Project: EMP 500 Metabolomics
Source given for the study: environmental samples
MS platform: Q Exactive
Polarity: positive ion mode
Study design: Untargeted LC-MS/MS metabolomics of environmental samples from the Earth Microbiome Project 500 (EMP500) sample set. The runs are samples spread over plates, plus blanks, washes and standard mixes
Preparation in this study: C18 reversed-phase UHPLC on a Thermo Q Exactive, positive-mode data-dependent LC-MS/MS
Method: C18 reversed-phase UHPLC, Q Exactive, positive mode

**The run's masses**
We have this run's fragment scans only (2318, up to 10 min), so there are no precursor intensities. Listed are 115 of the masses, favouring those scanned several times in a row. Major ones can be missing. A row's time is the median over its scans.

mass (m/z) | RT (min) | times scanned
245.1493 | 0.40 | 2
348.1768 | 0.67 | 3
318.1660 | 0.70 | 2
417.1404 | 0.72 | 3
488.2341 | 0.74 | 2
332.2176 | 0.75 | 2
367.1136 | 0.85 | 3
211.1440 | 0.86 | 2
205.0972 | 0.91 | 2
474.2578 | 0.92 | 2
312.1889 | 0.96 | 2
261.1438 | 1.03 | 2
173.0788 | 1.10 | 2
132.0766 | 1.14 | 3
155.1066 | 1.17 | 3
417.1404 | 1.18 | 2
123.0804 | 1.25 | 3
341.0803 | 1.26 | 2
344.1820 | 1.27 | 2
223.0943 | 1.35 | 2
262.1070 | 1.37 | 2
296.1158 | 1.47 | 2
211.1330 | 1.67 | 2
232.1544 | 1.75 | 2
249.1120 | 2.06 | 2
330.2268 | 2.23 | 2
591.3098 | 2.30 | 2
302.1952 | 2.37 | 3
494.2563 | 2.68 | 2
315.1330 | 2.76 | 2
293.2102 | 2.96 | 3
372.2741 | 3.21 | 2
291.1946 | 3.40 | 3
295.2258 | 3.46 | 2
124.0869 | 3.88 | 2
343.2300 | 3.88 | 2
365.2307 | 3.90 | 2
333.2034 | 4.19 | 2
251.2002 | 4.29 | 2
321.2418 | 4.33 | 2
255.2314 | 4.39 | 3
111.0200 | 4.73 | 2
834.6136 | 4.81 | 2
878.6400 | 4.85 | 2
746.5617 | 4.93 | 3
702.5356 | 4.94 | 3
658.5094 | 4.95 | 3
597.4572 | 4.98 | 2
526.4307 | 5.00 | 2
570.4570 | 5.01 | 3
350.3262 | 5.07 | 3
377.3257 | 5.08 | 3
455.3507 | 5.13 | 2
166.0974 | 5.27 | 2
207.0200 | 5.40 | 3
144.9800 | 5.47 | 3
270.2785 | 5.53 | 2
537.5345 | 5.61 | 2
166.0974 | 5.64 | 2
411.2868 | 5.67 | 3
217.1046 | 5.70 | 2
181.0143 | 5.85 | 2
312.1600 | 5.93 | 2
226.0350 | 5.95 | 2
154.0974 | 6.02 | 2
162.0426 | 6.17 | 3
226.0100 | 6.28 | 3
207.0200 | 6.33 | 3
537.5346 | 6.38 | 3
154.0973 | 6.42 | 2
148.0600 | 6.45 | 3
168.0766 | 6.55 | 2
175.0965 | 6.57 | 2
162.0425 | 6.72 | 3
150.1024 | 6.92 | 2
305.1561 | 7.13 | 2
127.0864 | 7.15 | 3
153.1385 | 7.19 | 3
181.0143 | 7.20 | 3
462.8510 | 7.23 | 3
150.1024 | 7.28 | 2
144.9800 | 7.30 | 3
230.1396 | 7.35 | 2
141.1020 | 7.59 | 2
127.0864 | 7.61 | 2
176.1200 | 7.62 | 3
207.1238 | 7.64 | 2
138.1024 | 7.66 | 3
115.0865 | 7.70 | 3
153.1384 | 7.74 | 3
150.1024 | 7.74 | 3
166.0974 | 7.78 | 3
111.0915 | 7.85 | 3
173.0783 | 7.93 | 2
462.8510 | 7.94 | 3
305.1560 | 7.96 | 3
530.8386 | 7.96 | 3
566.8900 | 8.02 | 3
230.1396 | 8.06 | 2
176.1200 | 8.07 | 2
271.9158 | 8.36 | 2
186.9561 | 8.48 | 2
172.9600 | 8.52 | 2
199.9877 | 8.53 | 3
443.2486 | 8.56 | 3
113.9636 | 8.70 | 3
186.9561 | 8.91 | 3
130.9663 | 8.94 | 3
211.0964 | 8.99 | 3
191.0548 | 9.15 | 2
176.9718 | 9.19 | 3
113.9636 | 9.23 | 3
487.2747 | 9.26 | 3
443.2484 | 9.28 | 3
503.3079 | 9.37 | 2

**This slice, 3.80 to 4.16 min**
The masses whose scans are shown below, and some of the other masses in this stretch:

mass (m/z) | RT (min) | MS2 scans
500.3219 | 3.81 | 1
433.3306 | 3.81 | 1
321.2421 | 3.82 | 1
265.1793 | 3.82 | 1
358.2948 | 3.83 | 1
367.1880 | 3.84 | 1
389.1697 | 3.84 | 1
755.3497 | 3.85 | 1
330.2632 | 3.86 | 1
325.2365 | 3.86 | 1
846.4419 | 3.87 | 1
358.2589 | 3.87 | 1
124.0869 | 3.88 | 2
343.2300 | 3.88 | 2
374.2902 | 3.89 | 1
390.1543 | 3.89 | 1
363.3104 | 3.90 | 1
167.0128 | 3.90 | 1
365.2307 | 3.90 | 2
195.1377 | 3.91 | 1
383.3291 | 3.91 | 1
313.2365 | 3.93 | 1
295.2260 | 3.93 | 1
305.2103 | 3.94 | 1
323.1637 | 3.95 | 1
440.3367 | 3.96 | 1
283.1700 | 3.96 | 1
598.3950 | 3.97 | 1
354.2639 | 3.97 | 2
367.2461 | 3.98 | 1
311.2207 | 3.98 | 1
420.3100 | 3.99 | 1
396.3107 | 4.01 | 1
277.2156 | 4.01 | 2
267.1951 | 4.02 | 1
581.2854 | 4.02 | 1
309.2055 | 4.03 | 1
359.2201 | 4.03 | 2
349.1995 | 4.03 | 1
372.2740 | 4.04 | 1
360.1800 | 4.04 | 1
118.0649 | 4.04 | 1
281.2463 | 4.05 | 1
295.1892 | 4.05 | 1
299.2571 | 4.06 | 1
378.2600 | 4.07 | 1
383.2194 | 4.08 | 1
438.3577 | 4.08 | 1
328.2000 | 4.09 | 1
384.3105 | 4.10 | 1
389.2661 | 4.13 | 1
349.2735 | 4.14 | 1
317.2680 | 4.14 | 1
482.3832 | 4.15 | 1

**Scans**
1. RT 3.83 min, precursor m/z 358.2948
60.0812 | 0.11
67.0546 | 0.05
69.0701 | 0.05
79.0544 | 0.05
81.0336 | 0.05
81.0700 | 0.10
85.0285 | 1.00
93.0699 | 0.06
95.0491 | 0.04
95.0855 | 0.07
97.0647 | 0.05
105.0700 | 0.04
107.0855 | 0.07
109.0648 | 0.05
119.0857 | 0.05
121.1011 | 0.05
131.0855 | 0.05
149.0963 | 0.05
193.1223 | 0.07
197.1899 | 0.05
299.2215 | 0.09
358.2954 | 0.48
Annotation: CAR 13:0, C20H39NO4, [M+H]+; acylcarnitine by its class-specific fragments. The spectrum gives chain length, not branching or attachment site.
Peak formulas, by exact mass:
- 358.2954: C20H40NO4+ precursor
- 299.2215: C17H31O4+ (C3H9N lost)
- 197.1899: C13H25O+
- 193.1223: C12H17O2+
- 149.0963: C10H13O+
- 131.0855: C10H11+
- 121.1011: C9H13+
- 119.0857: C9H11+
- 109.0648: C7H9O+
- 107.0855: C8H11+
- 105.0700: C8H9+
- 97.0647: C6H9O+
- 95.0855: C7H11+
- 95.0491: C6H7O+
- 93.0699: C7H9+
- 85.0285: C4H5O2+
- 81.0700: C6H9+
- 81.0336: C5H5O+
- 79.0544: C6H7+
- 69.0701: C5H9+
- 67.0546: C5H7+
- 60.0812: C3H10N+

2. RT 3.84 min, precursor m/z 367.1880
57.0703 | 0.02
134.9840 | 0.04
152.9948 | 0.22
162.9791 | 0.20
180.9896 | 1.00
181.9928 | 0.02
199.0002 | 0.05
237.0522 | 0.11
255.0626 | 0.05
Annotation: Ion C16H32O7P+, likely [M+H]+ of C16H31O7P; structure open. Estimated probability 0.94. Class: Organic phosphonic acids and derivatives.
Structure candidates for C16H31O7P [M+H]+, most likely first:
- CCCCOC(=O)CC(C(=O)O)P(=O)(OCCCC)OCCCC (in silico), p=0.07
- CCCCOC(=O)CC(C(=O)OCCCC)P(=O)(OCC)OCC (in silico), p=0.05
- not listed, p=0.88
Peak formulas, by exact mass:
- 255.0626: C8H16O7P+
- 237.0522: C8H14O6P+
- 199.0002: C4H8O7P+
- 180.9896: C4H6O6P+
- 162.9791: C4H4O5P+
- 152.9948: C3H6O5P+

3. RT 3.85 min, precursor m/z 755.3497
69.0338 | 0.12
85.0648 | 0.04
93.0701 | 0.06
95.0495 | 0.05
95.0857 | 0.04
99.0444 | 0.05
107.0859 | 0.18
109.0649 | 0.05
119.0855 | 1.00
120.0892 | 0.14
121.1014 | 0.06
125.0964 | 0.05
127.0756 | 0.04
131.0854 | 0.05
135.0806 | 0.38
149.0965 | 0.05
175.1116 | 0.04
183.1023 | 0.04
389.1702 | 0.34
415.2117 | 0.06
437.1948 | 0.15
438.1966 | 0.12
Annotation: Elutes with scan 2, and together they fit one molecule, C16H31O7P, as [M+H]+ there and [2M+Na]+ here. That would make the ion C32H62NaO14P2+.
Peak formulas, by exact mass:
- 437.1948: C19H34O9P+
- 183.1023: C10H15O3+
- 175.1116: C12H15O+
- 149.0965: C10H13O+
- 135.0806: C9H11O+
- 131.0854: C10H11+
- 127.0756: C7H11O2+
- 125.0964: C8H13O+
- 121.1014: C9H13+
- 119.0855: C9H11+
- 109.0649: C7H9O+
- 107.0859: C8H11+
- 99.0444: C5H7O2+
- 95.0857: C7H11+
- 95.0495: C6H7O+
- 93.0701: C7H9+
- 85.0648: C5H9O+
- 69.0338: C4H5O+

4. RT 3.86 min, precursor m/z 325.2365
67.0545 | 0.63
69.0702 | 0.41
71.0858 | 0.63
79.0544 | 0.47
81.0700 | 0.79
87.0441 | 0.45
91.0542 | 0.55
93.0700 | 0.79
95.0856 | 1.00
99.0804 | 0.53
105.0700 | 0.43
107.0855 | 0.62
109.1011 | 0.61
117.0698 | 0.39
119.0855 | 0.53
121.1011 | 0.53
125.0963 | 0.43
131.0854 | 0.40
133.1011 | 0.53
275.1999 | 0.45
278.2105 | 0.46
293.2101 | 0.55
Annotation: Tentatively the lipid FA 18:3;O2 methyl ester (C19H32O4, [M+H]+). Estimated probability 0.55.
Peak formulas, by exact mass:
- 293.2101: C18H29O3+ (CH4O lost)
- 275.1999: C18H27O2+
- 133.1011: C10H13+
- 131.0854: C10H11+
- 125.0963: C8H13O+
- 121.1011: C9H13+
- 119.0855: C9H11+
- 117.0698: C9H9+
- 109.1011: C8H13+
- 107.0855: C8H11+
- 105.0700: C8H9+
- 99.0804: C6H11O+
- 95.0856: C7H11+
- 93.0700: C7H9+
- 91.0542: C7H7+
- 87.0441: C4H7O2+
- 81.0700: C6H9+
- 79.0544: C6H7+
- 71.0858: C5H11+
- 69.0702: C5H9+
- 67.0545: C5H7+

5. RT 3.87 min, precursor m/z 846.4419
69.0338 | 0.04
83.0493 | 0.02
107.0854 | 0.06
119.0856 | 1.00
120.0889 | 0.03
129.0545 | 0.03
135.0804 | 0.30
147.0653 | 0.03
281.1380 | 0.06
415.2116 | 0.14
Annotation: Ion formula probably C48H64NO12+. Another ion of the same compound would help confirm this. Estimated probability 0.70.
Peak formulas, by exact mass:
- 415.2116: C24H31O6+
- 281.1380: C15H21O5+
- 135.0804: C9H11O+
- 119.0856: C9H11+
- 107.0854: C8H11+

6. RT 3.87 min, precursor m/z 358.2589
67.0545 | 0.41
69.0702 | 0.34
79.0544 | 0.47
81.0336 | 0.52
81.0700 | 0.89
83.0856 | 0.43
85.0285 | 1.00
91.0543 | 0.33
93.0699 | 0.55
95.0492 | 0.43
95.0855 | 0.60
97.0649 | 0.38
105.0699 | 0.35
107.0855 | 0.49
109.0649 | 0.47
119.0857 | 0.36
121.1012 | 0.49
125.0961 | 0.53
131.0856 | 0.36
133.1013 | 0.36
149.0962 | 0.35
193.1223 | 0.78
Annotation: Ion formula probably C19H36NO5+. Estimated probability 0.83.
Peak formulas, by exact mass:
- 193.1223: C12H17O2+
- 149.0962: C10H13O+
- 133.1013: C10H13+
- 131.0856: C10H11+
- 125.0961: C8H13O+
- 121.1012: C9H13+
- 119.0857: C9H11+
- 109.0649: C7H9O+
- 107.0855: C8H11+
- 105.0699: C8H9+
- 97.0649: C6H9O+
- 95.0855: C7H11+
- 95.0492: C6H7O+
- 93.0699: C7H9+
- 91.0543: C7H7+
- 85.0285: C4H5O2+
- 83.0856: C6H11+
- 81.0700: C6H9+
- 81.0336: C5H5O+
- 79.0544: C6H7+
- 69.0702: C5H9+
- 67.0545: C5H7+

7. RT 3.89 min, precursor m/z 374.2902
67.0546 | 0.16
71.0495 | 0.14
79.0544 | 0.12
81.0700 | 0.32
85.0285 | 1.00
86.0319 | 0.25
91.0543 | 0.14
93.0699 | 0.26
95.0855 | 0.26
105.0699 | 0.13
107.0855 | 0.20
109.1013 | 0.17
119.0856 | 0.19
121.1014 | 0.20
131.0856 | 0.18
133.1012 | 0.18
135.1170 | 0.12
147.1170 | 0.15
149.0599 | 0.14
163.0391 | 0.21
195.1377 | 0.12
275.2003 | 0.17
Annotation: Lipid: CAR 13:0;O (C20H39NO5, [M+H]+). The places of the oxygens and of any double bond are not determined.
Peak formulas, by exact mass:
- 275.2003: C18H27O2+
- 195.1377: C12H19O2+
- 149.0599: C9H9O2+
- 147.1170: C11H15+
- 135.1170: C10H15+
- 133.1012: C10H13+
- 131.0856: C10H11+
- 121.1014: C9H13+
- 119.0856: C9H11+
- 109.1013: C8H13+
- 107.0855: C8H11+
- 105.0699: C8H9+
- 95.0855: C7H11+
- 93.0699: C7H9+
- 91.0543: C7H7+
- 85.0285: C4H5O2+
- 81.0700: C6H9+
- 79.0544: C6H7+
- 71.0495: C4H7O+
- 67.0546: C5H7+

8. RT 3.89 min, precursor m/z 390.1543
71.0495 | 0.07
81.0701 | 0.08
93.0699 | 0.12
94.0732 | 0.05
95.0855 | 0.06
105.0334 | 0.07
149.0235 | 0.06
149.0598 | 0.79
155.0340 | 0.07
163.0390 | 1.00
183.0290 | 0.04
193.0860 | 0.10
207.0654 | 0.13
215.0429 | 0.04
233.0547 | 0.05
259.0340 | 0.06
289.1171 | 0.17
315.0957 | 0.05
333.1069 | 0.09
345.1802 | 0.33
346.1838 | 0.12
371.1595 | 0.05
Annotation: Ion formula C20H24NO7+; adduct and structure open. Estimated probability 0.98.
Peak formulas, by exact mass:
- 289.1171: C12H19NO7+•
- 207.0654: C11H11O4+
- 193.0860: C11H13O3+
- 183.0290: C8H7O5+
- 163.0390: C9H7O3+
- 155.0340: C7H7O4+
- 149.0598: C9H9O2+
- 149.0235: C8H5O3+
- 105.0334: C7H5O+
- 95.0855: C7H11+
- 93.0699: C7H9+
- 81.0701: C6H9+
- 71.0495: C4H7O+

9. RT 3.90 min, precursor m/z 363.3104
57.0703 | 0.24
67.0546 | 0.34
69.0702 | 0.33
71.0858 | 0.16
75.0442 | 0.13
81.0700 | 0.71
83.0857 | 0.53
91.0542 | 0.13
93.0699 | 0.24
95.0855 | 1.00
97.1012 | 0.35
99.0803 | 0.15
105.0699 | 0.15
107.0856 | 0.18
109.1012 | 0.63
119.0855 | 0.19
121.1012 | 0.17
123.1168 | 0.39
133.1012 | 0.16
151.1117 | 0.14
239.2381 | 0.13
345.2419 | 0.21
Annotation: Ion C20H43O5+, likely [M+H]+ of C20H42O5; structure open. Estimated probability 0.88.
Peak formulas, by exact mass:
- 151.1117: C10H15O+
- 133.1012: C10H13+
- 123.1168: C9H15+
- 121.1012: C9H13+
- 119.0855: C9H11+
- 109.1012: C8H13+
- 107.0856: C8H11+
- 105.0699: C8H9+
- 99.0803: C6H11O+
- 97.1012: C7H13+
- 95.0855: C7H11+
- 93.0699: C7H9+
- 91.0542: C7H7+
- 83.0857: C6H11+
- 81.0700: C6H9+
- 75.0442: C3H7O2+
- 71.0858: C5H11+
- 69.0702: C5H9+
- 67.0546: C5H7+
- 57.0703: C4H9+

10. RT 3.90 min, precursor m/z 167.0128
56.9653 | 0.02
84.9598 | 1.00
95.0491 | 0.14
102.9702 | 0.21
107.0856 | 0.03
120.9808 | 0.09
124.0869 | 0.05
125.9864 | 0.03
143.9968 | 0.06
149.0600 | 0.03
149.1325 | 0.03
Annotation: Reads as inorganic or metal-containing ion. Estimated probability 0.80.

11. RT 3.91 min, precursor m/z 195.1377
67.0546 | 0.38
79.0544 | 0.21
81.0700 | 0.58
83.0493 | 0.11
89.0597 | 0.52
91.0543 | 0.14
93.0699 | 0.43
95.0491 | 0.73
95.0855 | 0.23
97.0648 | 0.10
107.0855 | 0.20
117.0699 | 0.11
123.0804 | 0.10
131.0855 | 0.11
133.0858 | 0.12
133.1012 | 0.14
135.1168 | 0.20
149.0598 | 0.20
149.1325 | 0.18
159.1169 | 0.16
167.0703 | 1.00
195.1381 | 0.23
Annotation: Ion formula C12H19O2+; adduct and structure open. Estimated probability 1.00.
Peak formulas, by exact mass:
- 195.1381: C12H19O2+ precursor
- 159.1169: C12H15+ (2 H2O lost)
- 149.1325: C11H17+ (CH2O2 lost)
- 135.1168: C10H15+ (C2H4O2 lost)
- 133.1012: C10H13+ (C2H6O2 lost)
- 131.0855: C10H11+
- 123.0804: C8H11O+ (C4H8O lost)
- 117.0699: C9H9+
- 107.0855: C8H11+ (C4H8O2 lost)
- 97.0648: C6H9O+ (C6H10O lost)
- 95.0855: C7H11+
- 95.0491: C6H7O+
- 93.0699: C7H9+
- 91.0543: C7H7+
- 83.0493: C5H7O+
- 81.0700: C6H9+
- 79.0544: C6H7+
- 67.0546: C5H7+

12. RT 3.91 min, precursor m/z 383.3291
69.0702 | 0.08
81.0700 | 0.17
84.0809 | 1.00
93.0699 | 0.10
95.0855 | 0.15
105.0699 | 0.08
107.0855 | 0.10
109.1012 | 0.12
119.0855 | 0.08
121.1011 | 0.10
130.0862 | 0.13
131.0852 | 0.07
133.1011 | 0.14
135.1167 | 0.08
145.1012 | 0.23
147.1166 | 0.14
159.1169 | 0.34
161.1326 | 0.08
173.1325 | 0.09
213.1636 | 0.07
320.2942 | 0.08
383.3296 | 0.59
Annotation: Fragments with one fitting formula: 173.1325 C13H17+, 161.1326 C12H17+, 159.1169 C12H15+, 147.1166 C11H15+, 145.1012 C11H13+, 135.1167 C10H15+, 133.1011 C10H13+, 131.0852 C10H11+, 121.1011 C9H13+, 119.0855 C9H11+, 109.1012 C8H13+, 107.0855 C8H11+, 105.0699 C8H9+, 95.0855 C7H11+, 93.0699 C7H9+, 84.0809 C5H10N+, 81.0700 C6H9+, 69.0702 C5H9+. No formula scored well. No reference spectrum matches.

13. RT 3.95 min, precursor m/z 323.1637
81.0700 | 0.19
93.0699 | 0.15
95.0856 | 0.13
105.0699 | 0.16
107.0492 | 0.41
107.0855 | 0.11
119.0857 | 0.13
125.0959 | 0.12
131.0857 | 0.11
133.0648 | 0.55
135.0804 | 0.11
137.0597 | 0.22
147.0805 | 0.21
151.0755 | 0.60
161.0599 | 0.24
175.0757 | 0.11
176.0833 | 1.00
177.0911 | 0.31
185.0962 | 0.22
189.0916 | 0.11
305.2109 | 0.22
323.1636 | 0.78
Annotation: Candidate ion formulas, none certain: C21H23O3+, score 0.81. Under C21H23O3+: assigned product ions: 189.0916 C12H13O2+, 185.0962 C13H13O+, 177.0911 C11H13O2+, 175.0757 C11H11O2+, 161.0599 C10H9O2+, 151.0755 C9H11O2+, 147.0805 C10H11O+, 137.0597 C8H9O2+, 135.0804 C9H11O+, 133.0648 C9H9O+, 131.0857 C10H11+, 125.0959 C8H13O+, 119.0857 C9H11+, 107.0855 C8H11+, 107.0492 C7H7O+, 105.0699 C8H9+, 95.0856 C7H11+, 93.0699 C7H9+, 81.0700 C6H9+. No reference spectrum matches.

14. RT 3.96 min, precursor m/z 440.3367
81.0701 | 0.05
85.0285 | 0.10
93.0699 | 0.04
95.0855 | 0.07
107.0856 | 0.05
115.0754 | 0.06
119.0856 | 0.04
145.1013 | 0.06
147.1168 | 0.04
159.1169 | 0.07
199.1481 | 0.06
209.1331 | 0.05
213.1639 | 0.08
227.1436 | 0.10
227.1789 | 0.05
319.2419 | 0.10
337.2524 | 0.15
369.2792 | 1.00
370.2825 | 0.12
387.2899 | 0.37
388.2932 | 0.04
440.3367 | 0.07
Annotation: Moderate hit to Cholic Acid, Methyl Ester, C1CC2(C)C(CC1O)CC(O)C1C2CC(O)C2(C)C(C(C)CCC(=O)OC)CCC12; C25H42O5 as [M+NH4]+. The formula is firmer than the structure. Compound class: Lipids and lipid-like molecules / Steroids and steroid derivatives.
Peak formulas, by exact mass:
- 440.3367: C25H46NO5+ precursor
- 387.2899: C25H39O3+ (2 H2O + NH3 lost)
- 369.2792: C25H37O2+
- 337.2524: C24H33O+
- 213.1639: C16H21+
- 209.1331: C16H17+
- 199.1481: C15H19+
- 159.1169: C12H15+
- 115.0754: C6H11O2+

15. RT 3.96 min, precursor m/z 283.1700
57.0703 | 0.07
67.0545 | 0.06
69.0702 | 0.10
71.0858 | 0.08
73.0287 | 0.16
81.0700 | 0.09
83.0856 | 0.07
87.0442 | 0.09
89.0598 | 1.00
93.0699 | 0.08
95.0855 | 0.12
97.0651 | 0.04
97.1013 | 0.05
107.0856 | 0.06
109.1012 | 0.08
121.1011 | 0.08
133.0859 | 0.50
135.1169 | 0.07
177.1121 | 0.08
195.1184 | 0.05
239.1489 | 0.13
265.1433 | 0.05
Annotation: Fragments with one fitting formula: 135.1169 C10H15+, 121.1011 C9H13+, 109.1012 C8H13+, 107.0856 C8H11+, 95.0855 C7H11+, 93.0699 C7H9+, 89.0598 C4H9O2+, 87.0442 C4H7O2+, 83.0856 C6H11+, 81.0700 C6H9+, 73.0287 C3H5O2+, 71.0858 C5H11+, 69.0702 C5H9+, 67.0545 C5H7+, 57.0703 C4H9+. No formula scored well. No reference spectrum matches.

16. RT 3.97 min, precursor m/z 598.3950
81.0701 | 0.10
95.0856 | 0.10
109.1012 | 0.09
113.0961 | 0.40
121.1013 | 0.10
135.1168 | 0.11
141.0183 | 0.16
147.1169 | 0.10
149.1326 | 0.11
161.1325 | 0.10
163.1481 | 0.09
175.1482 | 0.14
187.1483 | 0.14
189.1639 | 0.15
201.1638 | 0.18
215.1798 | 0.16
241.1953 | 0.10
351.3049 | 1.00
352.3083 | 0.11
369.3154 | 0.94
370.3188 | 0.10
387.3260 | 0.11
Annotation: Fragments with one fitting formula: 163.1481 C12H19+, 161.1325 C12H17+, 149.1326 C11H17+, 147.1169 C11H15+, 135.1168 C10H15+, 121.1013 C9H13+, 109.1012 C8H13+, 95.0856 C7H11+, 81.0701 C6H9+. No formula scored well. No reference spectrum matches.

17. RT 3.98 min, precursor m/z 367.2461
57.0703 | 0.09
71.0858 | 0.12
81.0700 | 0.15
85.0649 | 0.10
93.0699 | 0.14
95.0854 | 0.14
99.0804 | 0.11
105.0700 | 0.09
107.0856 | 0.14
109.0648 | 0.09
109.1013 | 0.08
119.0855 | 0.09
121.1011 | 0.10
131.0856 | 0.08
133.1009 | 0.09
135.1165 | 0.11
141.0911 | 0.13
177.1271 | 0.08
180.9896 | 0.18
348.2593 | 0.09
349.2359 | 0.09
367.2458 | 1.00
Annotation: Ion formula probably C21H35O5+. A better scan would help confirm this. Estimated probability 0.75.
Peak formulas, by exact mass:
- 367.2458: C21H35O5+ precursor
- 349.2359: C21H33O4+ (H2O lost)
- 177.1271: C12H17O+
- 141.0911: C8H13O2+
- 135.1165: C10H15+
- 133.1009: C10H13+
- 131.0856: C10H11+
- 121.1011: C9H13+
- 119.0855: C9H11+
- 109.1013: C8H13+
- 109.0648: C7H9O+
- 107.0856: C8H11+
- 105.0700: C8H9+
- 99.0804: C6H11O+
- 95.0854: C7H11+
- 93.0699: C7H9+
- 85.0649: C5H9O+
- 81.0700: C6H9+
- 71.0858: C5H11+
- 57.0703: C4H9+

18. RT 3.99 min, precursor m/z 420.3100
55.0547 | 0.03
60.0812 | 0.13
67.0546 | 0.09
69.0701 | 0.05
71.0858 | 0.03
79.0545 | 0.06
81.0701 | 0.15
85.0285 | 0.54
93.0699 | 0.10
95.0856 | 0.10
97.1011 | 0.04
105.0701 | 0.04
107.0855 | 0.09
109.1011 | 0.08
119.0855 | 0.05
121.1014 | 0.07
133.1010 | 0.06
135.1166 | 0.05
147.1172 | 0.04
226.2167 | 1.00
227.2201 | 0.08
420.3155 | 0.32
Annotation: Probably CAR 18:4, C25H41NO4, as [M+H]+. Estimated probability 0.70.
Peak formulas, by exact mass:
- 420.3155: C25H42NO4+ precursor
- 226.2167: C14H28NO+
- 147.1172: C11H15+
- 135.1166: C10H15+
- 133.1010: C10H13+
- 121.1014: C9H13+
- 119.0855: C9H11+
- 109.1011: C8H13+
- 107.0855: C8H11+
- 105.0701: C8H9+
- 95.0856: C7H11+
- 93.0699: C7H9+
- 85.0285: C4H5O2+
- 81.0701: C6H9+
- 79.0545: C6H7+
- 69.0701: C5H9+
- 67.0546: C5H7+
- 60.0812: C3H10N+

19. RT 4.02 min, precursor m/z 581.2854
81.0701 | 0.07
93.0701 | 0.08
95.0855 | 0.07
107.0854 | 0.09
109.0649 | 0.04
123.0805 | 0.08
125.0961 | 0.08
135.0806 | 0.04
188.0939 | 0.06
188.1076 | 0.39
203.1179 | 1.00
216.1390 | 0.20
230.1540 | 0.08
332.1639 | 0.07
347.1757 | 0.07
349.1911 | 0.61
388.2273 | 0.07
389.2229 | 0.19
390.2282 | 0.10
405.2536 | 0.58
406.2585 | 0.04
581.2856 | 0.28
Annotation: Precursor loses C6H8O6 to 405.2536. Fragments with one fitting formula: 107.0854 C8H11+, 95.0855 C7H11+, 93.0701 C7H9+, 81.0701 C6H9+. No formula scored well. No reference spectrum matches.

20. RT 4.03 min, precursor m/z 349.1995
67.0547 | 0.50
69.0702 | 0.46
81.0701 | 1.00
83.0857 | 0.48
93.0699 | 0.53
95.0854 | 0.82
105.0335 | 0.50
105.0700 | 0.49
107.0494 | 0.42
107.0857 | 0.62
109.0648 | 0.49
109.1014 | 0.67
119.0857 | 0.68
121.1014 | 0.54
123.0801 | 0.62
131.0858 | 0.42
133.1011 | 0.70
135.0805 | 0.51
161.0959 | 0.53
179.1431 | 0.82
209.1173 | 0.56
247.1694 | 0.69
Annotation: Candidate ion formulas, none certain: C20H29O5+, score 0.77. Under C20H29O5+: fragment formulas: 247.1694 C16H23O2+, 209.1173 C12H17O3+, 179.1431 C12H19O+, 161.0959 C11H13O+, 135.0805 C9H11O+, 133.1011 C10H13+, 131.0858 C10H11+, 123.0801 C8H11O+, 121.1014 C9H13+, 119.0857 C9H11+, 109.1014 C8H13+, 109.0648 C7H9O+, 107.0857 C8H11+, 107.0494 C7H7O+, 105.0700 C8H9+, 105.0335 C7H5O+, 95.0854 C7H11+, 93.0699 C7H9+, 83.0857 C6H11+, 81.0701 C6H9+, 69.0702 C5H9+, 67.0547 C5H7+. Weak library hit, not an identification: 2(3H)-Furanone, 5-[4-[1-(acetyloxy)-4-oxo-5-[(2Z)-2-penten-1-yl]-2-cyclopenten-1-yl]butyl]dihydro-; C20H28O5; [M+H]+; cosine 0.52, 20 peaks.

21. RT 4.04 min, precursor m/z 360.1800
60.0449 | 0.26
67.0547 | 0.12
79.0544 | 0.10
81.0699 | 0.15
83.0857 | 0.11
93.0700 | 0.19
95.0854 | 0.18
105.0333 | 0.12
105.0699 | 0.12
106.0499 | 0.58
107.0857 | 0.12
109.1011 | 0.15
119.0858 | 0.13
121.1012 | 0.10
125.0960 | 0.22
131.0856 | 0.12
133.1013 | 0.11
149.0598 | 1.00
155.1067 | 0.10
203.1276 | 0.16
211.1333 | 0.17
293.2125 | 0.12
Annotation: Ion formula probably C20H26NO5+. A better scan would help confirm this. Estimated probability 0.76.
Peak formulas, by exact mass:
- 211.1333: C12H19O3+
- 203.1276: C10H19O4+
- 155.1067: C9H15O2+
- 149.0598: C9H9O2+
- 133.1013: C10H13+
- 131.0856: C10H11+
- 125.0960: C8H13O+
- 121.1012: C9H13+
- 119.0858: C9H11+
- 109.1011: C8H13+
- 107.0857: C8H11+
- 106.0499: C3H8NO3+
- 105.0699: C8H9+
- 105.0333: C7H5O+
- 95.0854: C7H11+
- 93.0700: C7H9+
- 83.0857: C6H11+
- 81.0699: C6H9+
- 79.0544: C6H7+
- 67.0547: C5H7+
- 60.0449: C2H6NO+

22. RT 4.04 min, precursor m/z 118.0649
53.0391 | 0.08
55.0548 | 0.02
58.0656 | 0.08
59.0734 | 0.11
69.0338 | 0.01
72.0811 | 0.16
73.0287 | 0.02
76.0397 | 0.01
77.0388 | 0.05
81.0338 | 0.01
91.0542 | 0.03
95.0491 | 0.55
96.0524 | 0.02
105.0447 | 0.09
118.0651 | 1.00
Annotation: Ion formula C8H8N+; adduct and structure open.

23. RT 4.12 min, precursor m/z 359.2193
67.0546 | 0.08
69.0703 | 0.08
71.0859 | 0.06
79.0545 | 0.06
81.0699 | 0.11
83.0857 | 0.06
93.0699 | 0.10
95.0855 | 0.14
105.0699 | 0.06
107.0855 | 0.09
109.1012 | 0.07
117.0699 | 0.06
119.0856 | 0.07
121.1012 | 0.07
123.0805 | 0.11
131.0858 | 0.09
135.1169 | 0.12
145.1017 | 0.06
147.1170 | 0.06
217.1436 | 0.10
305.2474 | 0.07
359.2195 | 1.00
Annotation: Ion formula probably C22H31O4+. A better scan would help confirm this. Estimated probability 0.79.
Peak formulas, by exact mass:
- 359.2195: C22H31O4+ precursor
- 217.1436: C11H21O4+
- 147.1170: C11H15+
- 145.1017: C11H13+
- 135.1169: C10H15+
- 131.0858: C10H11+
- 123.0805: C8H11O+
- 121.1012: C9H13+
- 119.0856: C9H11+
- 117.0699: C9H9+
- 109.1012: C8H13+
- 107.0855: C8H11+
- 105.0699: C8H9+
- 95.0855: C7H11+
- 93.0699: C7H9+
- 83.0857: C6H11+
- 81.0699: C6H9+
- 79.0545: C6H7+
- 71.0859: C5H11+
- 69.0703: C5H9+
- 67.0546: C5H7+

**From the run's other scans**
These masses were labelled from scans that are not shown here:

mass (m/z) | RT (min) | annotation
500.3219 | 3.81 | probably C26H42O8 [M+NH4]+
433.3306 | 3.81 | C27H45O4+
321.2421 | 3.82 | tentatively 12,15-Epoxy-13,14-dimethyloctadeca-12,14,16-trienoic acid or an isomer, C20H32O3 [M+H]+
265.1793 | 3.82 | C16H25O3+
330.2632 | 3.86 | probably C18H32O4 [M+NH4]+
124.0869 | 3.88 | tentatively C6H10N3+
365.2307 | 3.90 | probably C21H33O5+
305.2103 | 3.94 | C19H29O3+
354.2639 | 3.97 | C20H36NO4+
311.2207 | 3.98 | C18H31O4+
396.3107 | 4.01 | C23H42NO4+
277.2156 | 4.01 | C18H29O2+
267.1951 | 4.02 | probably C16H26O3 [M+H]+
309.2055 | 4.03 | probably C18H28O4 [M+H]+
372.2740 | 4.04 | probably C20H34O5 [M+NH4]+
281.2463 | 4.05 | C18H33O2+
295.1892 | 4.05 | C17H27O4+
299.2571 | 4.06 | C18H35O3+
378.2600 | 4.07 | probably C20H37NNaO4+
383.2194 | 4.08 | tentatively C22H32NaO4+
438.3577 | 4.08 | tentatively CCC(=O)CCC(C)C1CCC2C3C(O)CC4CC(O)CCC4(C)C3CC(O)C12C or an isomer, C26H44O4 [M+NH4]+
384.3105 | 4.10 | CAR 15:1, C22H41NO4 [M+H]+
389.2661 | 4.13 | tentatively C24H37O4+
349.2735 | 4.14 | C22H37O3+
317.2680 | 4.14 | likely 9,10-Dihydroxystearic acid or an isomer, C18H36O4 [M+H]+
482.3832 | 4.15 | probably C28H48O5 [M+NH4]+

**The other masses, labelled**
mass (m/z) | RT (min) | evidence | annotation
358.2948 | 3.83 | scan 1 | CAR 13:0, C20H39NO4 [M+H]+
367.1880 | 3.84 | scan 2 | probably C16H31O7P [M+H]+
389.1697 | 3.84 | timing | probably [M+Na]+ of the molecule that gives 367.1880 (C16H31O7P)
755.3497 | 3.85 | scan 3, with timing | probably [2M+Na]+ of the molecule that gives 367.1880 (C16H31O7P)
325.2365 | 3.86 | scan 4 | tentatively FA 18:3;O2 methyl ester, C19H32O4 [M+H]+
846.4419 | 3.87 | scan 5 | tentatively C48H64NO12+
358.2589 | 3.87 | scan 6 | tentatively C19H36NO5+
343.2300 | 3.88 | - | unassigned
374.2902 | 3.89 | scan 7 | CAR 13:0;O, C20H39NO5 [M+H]+
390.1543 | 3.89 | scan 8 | C20H24NO7+
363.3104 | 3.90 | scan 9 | probably C20H42O5 [M+H]+
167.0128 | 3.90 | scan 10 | probably an inorganic or metal-containing ion
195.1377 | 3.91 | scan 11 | C12H19O2+
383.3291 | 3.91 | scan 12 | unassigned
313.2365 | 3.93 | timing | probably [M+H]+ of the molecule that gives 330.2632 (C18H32O4)
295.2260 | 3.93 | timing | probably [M+H-H2O]+ of the molecule that gives 330.2632 (C18H32O4)
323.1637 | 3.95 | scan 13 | unassigned
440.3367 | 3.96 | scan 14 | tentatively Cholic Acid, Methyl Ester or an isomer, C25H42O5 [M+NH4]+
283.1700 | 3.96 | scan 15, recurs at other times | unassigned (perhaps background, or a peak's tail)
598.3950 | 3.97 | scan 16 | unassigned
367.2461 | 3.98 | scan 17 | tentatively C21H35O5+
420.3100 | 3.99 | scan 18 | likely CAR 18:4, C25H41NO4 [M+H]+
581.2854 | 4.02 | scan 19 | unassigned
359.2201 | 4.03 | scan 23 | tentatively C22H31O4+
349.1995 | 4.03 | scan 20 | unassigned
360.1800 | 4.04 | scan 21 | tentatively C20H26NO5+
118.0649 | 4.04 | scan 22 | probably C8H8N+
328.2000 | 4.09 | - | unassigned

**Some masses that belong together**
- At 3.84 min, 3 masses probably come from one molecule, C16H31O7P: 367.1880 [M+H]+, 389.1697 [M+Na]+ and 755.3497 [2M+Na]+.
- At 3.86 min, 3 masses probably come from one molecule, C18H32O4: 330.2632 [M+NH4]+, 313.2365 [M+H]+ and 295.2260 [M+H-H2O]+.